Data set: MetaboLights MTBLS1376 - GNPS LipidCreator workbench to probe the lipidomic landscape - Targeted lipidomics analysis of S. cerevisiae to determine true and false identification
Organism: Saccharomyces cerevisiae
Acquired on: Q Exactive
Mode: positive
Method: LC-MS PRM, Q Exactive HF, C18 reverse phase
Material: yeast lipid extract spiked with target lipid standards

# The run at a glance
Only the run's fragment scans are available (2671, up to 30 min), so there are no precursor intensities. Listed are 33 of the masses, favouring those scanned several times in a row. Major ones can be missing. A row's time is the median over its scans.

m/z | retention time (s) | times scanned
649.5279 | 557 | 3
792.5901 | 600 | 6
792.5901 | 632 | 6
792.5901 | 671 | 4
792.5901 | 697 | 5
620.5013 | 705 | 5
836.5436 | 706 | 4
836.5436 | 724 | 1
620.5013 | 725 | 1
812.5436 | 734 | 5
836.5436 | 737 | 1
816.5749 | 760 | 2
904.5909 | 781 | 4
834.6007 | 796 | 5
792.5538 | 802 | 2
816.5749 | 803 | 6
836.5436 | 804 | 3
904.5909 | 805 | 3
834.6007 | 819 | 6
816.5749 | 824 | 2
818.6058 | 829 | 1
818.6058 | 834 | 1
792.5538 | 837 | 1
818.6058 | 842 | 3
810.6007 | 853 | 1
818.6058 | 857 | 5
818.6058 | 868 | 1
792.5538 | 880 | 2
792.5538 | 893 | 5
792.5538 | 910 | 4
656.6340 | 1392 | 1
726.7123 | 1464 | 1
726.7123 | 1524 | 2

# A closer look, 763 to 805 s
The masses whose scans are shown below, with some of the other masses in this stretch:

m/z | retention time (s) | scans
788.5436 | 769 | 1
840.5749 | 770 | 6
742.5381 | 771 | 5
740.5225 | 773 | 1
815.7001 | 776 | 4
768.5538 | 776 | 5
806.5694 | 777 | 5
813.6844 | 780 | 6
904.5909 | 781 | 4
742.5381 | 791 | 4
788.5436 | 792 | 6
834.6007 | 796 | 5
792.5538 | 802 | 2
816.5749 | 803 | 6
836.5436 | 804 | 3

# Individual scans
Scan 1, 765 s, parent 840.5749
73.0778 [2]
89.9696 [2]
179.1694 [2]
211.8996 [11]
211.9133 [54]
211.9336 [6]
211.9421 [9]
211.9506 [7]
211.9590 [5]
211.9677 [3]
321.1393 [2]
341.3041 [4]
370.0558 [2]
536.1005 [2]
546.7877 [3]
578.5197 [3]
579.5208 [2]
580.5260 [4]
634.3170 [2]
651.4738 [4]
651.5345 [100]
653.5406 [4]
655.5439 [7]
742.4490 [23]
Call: [M+NH4]+ of PG 40:6, C46H79O10P (rule-based lipid annotation).
Peaks: 655.5439 C39H76O5P+ (C7H7NO5 lost) | 651.4738 C38H68O6P+ (C8H15NO4 lost)

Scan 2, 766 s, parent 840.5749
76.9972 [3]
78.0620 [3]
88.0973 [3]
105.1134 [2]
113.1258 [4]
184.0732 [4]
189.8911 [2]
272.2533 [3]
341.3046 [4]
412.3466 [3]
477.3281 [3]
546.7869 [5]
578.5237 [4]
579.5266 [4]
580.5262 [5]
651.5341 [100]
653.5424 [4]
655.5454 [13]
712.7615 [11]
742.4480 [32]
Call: phosphatidylglycerol (or its isomer BMP); PG 40:6; C46H79O10P; [M+NH4]+.
Peaks: 341.3046 C21H41O3+

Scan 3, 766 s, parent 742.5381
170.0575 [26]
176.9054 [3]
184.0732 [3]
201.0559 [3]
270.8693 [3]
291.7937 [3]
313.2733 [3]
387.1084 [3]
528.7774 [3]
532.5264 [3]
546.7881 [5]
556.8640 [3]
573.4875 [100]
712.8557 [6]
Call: C41H77NO8P+; most likely C41H76NO8P as [M+H]+. No structure assigned. Estimated probability 0.96. Likely class: Glycerophospholipids.
Possible structures for C41H76NO8P [M+H]+ (probability): CCCCCC=CCC=CCC=CCCCCC(=O)OCC(COP(=O)(O)OCCN(C)C)OC(=O)CCCCCCCCCCCCCCC 9% | CCCCCC=CCC=CCCCCCCCC(=O)OC(COC(=O)CCCCCCCC=CCCCCCC)COP(=O)(O)OCCN(C)C 6% | CCCCC=CCCCCCCCC(=O)OC(COC(=O)CCCCCCCCCC=CCC=CCCCCC)COP(=O)(O)OCCN(C)C 3% | other 82%
Peaks: 573.4875 C37H65O4+ (C4H12NO4P lost) | 170.0575 C4H13NO4P+

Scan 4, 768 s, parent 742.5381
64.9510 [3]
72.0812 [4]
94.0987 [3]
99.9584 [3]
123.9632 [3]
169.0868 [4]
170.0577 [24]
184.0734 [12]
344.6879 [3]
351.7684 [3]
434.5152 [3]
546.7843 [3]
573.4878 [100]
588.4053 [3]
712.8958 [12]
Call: C41H77NO8P+; most likely C41H76NO8P as [M+H]+. No structure assigned. Estimated probability 0.95. Likely class: Glycerophospholipids.
Possible structures for C41H76NO8P [M+H]+ (probability): CCCCCC=CCC=CCC=CCCCCC(=O)OCC(COP(=O)(O)OCCN(C)C)OC(=O)CCCCCCCCCCCCCCC 9% | CCCCCC=CCC=CCCCCCCCC(=O)OC(COC(=O)CCCCCCCC=CCCCCCC)COP(=O)(O)OCCN(C)C 6% | CCCCC=CCCCCCCCC(=O)OC(COC(=O)CCCCCCCCCC=CCC=CCCCCC)COP(=O)(O)OCCN(C)C 3% | other 82%
Peaks: 573.4878 C37H65O4+ (C4H12NO4P lost) | 184.0734 C5H15NO4P+ | 170.0577 C4H13NO4P+

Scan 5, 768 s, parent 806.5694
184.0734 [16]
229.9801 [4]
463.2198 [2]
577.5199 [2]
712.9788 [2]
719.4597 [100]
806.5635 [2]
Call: Ion formula probably C46H81NO8P+.

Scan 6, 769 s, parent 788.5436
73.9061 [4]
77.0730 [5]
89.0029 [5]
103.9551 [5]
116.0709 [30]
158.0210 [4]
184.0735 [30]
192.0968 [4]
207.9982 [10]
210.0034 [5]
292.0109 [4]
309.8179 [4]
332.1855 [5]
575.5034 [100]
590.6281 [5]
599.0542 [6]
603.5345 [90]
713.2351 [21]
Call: Lipid: PS 36:2 (C42H78NO10P, [M+H]+). Only the total of carbons and double bonds is known.
Peaks: 603.5345 C39H71O4+ (C3H8NO6P lost) | 575.5034 C37H67O4+ | 332.1855 C19H26NO4+ | 158.0210 C2H9NO5P+ | 116.0709 C5H10NO2+

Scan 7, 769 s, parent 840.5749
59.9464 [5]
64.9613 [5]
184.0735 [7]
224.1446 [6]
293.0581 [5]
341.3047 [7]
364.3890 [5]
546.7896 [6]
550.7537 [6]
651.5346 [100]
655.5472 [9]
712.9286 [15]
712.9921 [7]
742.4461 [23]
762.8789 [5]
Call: PG 40:6, C46H79O10P, [M+NH4]+; phosphatidylglycerol (or its isomer BMP) by its class-specific fragments.
Peaks: 341.3047 C21H41O3+ | 293.0581 C14H14O5P+ | 224.1446 C16H18N+

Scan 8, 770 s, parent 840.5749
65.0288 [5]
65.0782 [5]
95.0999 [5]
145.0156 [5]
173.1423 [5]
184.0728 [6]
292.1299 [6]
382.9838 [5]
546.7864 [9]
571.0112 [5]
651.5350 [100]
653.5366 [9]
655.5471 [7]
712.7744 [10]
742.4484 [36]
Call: phosphatidylglycerol (or its isomer BMP); PG 40:6; C46H79O10P; [M+NH4]+.
Peaks: 651.5350 C43H71O4+

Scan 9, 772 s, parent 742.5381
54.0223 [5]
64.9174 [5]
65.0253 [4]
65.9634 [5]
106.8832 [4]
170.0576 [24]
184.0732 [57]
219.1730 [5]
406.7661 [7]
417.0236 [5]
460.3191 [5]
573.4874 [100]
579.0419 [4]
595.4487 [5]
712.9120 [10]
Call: Composition C41H77NO8P+; not identified further. Estimated probability 0.99. Likely class: Glycerophospholipids.
Peaks: 595.4487 C35H64O5P+ (C6H13NO3 lost) | 573.4874 C37H65O4+ (C4H12NO4P lost) | 460.3191 C24H47NO5P+ | 184.0732 C5H15NO4P+ | 170.0576 C4H13NO4P+

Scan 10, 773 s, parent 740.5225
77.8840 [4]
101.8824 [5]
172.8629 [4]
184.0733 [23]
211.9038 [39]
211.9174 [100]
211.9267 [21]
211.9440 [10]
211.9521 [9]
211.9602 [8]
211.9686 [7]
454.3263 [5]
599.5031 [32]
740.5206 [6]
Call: Level 4: C41H75NO8P+.
Peaks: 740.5206 precursor | 599.5031 C39H67O4+ (C2H8NO4P lost) | 184.0733 C5H15NO4P+

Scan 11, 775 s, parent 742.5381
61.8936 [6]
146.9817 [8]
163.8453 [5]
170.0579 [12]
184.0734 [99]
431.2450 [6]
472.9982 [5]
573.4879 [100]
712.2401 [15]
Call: C41H77NO8P+; most likely C41H76NO8P as [M+H]+. No structure assigned. Estimated probability 0.96. Likely class: Glycerophospholipids.
Peaks: 573.4879 C37H65O4+ (C4H12NO4P lost) | 184.0734 C5H15NO4P+ | 170.0579 C4H13NO4P+

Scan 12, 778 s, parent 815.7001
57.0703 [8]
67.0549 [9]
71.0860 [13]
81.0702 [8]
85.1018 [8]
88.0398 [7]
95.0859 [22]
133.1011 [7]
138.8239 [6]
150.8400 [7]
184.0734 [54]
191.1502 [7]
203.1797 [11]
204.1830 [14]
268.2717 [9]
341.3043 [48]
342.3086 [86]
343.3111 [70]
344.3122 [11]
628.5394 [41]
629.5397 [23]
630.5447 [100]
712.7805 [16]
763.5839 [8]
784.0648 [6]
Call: SM 42:1;O2, C47H95N2O6P, [M+H]+; sphingomyelin by its class-specific fragments. Only the total of carbons and double bonds is known.
Peaks: 629.5397 C36H74N2O4P+ (C11H22O2 lost) | 343.3111 C23H39N2+ | 341.3043 C21H41O3+ | 203.1797 C15H23+ | 184.0734 C5H15NO4P+ | 133.1011 C10H13+ | 95.0859 C7H11+ | 88.0398 C3H6NO2+ | 85.1018 C6H13+ | 81.0702 C6H9+ | 71.0860 C5H11+ | 67.0549 C5H7+ | 57.0703 C4H9+

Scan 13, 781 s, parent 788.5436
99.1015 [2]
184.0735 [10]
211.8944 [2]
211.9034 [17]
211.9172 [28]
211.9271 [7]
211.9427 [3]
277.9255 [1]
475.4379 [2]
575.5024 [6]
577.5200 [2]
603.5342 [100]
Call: PS 36:2, C42H78NO10P, [M+H]+; phosphatidylserine by its class-specific fragments.
Peaks: 603.5342 C39H71O4+ (C3H8NO6P lost) | 575.5024 C37H67O4+

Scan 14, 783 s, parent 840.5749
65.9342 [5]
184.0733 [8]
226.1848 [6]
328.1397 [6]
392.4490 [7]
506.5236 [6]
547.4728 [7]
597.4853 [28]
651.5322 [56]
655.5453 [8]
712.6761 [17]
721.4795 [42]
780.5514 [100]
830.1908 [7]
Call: phosphatidylglycerol (or its isomer BMP); PG 40:6; C46H79O10P; [M+NH4]+. Sum composition; the individual chains are not resolved.
Peaks: 721.4795 C41H70O8P+ (C5H13NO2 lost) | 651.5322 C36H76O7P+ (C10H7NO3 lost) | 597.4853 C32H70O7P+ | 547.4728 C35H63O4+ | 328.1397 C15H22NO7+

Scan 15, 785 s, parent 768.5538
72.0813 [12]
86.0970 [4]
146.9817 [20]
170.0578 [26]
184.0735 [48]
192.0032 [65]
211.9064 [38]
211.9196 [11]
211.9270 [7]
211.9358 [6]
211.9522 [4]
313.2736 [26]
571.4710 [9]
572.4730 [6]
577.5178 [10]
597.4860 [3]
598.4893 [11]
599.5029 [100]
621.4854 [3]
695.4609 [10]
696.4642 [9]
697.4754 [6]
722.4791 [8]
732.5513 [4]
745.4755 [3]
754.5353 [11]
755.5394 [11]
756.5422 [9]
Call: Composition C43H79NO8P+; not identified further. Estimated probability 0.99. Likely class: Glycerophospholipids.
Peaks: 599.5029 C39H67O4+ (C4H12NO4P lost) | 571.4710 C37H63O4+ (C6H16NO4P lost) | 313.2736 C19H37O3+ | 184.0735 C5H15NO4P+ | 170.0578 C4H13NO4P+ | 72.0813 C4H10N+

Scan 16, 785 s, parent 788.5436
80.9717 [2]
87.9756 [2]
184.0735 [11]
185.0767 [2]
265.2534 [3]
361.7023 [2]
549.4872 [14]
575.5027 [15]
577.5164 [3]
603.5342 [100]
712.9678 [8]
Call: [M+H]+ of PS 36:2, C42H78NO10P (rule-based lipid annotation).
Peaks: 603.5342 C39H71O4+ (C3H8NO6P lost) | 575.5027 C37H67O4+ | 549.4872 C35H65O4+

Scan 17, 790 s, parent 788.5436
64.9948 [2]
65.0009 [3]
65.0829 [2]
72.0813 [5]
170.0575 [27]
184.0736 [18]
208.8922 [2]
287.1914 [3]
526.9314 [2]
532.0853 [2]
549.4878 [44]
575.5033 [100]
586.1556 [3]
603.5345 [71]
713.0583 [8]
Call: Lipid: PS 36:2 (C42H78NO10P, [M+H]+). Sum composition; the individual chains are not resolved.
Peaks: 603.5345 C39H71O4+ (C3H8NO6P lost) | 575.5033 C37H67O4+ | 549.4878 C35H65O4+ | 170.0575 C4H13NO4P+ | 72.0813 C4H10N+

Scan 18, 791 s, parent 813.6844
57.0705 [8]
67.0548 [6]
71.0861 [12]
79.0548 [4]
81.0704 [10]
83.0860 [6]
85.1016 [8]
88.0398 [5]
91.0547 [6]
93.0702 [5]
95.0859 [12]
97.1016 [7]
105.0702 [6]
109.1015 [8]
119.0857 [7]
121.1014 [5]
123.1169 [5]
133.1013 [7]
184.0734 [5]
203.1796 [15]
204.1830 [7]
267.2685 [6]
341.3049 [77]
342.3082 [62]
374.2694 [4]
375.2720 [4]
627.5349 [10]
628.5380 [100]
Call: Fragments with one fitting formula: 133.1013 C10H13+, 121.1014 C9H13+, 119.0857 C9H11+, 109.1015 C8H13+, 105.0702 C8H9+, 97.1016 C7H13+, 95.0859 C7H11+, 91.0547 C7H7+, 85.1016 C6H13+, 83.0860 C6H11+, 81.0704 C6H9+.

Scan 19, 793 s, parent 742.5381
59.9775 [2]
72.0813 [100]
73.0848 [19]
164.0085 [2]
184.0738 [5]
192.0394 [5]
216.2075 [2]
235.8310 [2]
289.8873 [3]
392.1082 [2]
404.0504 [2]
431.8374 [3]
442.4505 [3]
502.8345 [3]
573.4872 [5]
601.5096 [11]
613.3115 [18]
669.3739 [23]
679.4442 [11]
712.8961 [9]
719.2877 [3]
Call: Tentatively CCCCCCCCC=CCC=CCC=CCCCC(=O)OC(COC(=O)CCCCCCCCCCCCC)COP(=O)(O)OCCN(C)C or a related isomer (C41H76NO8P, [M+H]+). Estimated probability 0.52. Likely class: Glycerophospholipids.
Possible structures for C41H76NO8P [M+H]+ (probability): CCCCCCCCC=CCC=CCC=CCCCC(=O)OC(COC(=O)CCCCCCCCCCCCC)COP(=O)(O)OCCN(C)C 4% | CCCCC=CCCCCCCCC(=O)OC(COC(=O)CCCCCCCCCC=CCC=CCCCCC)COP(=O)(O)OCCN(C)C 4% | CCCCCC=CCC=CCCCCCCCC(=O)OC(COC(=O)CCCCCCCC=CCCCCCC)COP(=O)(O)OCCN(C)C 3% | other 89%
Peaks: 573.4872 C37H65O4+ (C4H12NO4P lost) | 184.0738 C5H15NO4P+ | 72.0813 C4H10N+

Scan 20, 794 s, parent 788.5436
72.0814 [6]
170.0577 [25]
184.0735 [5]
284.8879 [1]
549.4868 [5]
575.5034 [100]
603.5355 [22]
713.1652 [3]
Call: [M+H]+ of PS 36:2, C42H78NO10P. Estimated probability 0.94.
Peaks: 603.5355 C39H71O4+ (C3H8NO6P lost) | 575.5034 C37H67O4+ | 549.4868 C35H65O4+ | 184.0735 C5H15NO4P+ | 170.0577 C4H13NO4P+ | 72.0814 C4H10N+

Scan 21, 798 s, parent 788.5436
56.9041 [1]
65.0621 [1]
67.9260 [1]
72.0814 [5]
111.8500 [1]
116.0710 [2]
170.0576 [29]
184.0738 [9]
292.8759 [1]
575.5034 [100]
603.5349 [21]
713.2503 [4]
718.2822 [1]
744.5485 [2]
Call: [M+H]+ of PS 36:2, C42H78NO10P. Estimated probability 0.94.
Peaks: 603.5349 C39H71O4+ (C3H8NO6P lost) | 575.5034 C37H67O4+ | 184.0738 C5H15NO4P+ | 170.0576 C4H13NO4P+ | 72.0814 C4H10N+

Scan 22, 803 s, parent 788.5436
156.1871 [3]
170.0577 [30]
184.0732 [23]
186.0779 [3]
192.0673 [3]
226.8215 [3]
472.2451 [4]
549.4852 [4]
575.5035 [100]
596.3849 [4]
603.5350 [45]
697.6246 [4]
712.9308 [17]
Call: Fragments are those of a phosphatidylserine. Mass fits PS 36:2, C42H78NO10P, as [M+H]+. Sum composition; the individual chains are not resolved.
Peaks: 603.5350 C39H71O4+ (C3H8NO6P lost) | 575.5035 C37H67O4+ | 472.2451 C23H39NO7P+ | 170.0577 C4H13NO4P+

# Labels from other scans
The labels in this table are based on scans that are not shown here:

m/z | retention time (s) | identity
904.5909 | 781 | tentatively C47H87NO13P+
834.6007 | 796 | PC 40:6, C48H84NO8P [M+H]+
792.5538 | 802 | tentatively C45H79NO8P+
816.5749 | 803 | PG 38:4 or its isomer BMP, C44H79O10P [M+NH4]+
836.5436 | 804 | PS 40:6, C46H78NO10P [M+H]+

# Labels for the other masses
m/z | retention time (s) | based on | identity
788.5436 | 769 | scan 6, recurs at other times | PS 36:2, C42H78NO10P [M+H]+ (perhaps background, or a peak's tail)
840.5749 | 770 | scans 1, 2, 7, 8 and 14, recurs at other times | PG 40:6 or its isomer BMP, C46H79O10P [M+NH4]+ (perhaps background, or a peak's tail)
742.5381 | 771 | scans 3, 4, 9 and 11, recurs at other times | probably C41H76NO8P [M+H]+ (perhaps background, or a peak's tail)
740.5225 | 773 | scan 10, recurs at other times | C41H75NO8P+ (perhaps background, or a peak's tail)
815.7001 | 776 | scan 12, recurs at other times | SM 42:1;O2, C47H95N2O6P [M+H]+ (perhaps background, or a peak's tail)
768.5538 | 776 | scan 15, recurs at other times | C43H79NO8P+ (perhaps background, or a peak's tail)
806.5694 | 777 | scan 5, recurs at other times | tentatively C46H81NO8P+ (perhaps background, or a peak's tail)
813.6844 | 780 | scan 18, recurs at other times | unassigned (perhaps background, or a peak's tail)
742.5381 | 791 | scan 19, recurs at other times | tentatively CCCCCCCCC=CCC=CCC=CCCCC(=O)OC(COC(=O)CCCCCCCCCCCCC)COP(=O)(O)OCCN(C)C or an isomer, C41H76NO8P [M+H]+ (perhaps background, or a peak's tail)
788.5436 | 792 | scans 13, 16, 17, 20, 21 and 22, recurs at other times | PS 36:2, C42H78NO10P [M+H]+ (perhaps background, or a peak's tail)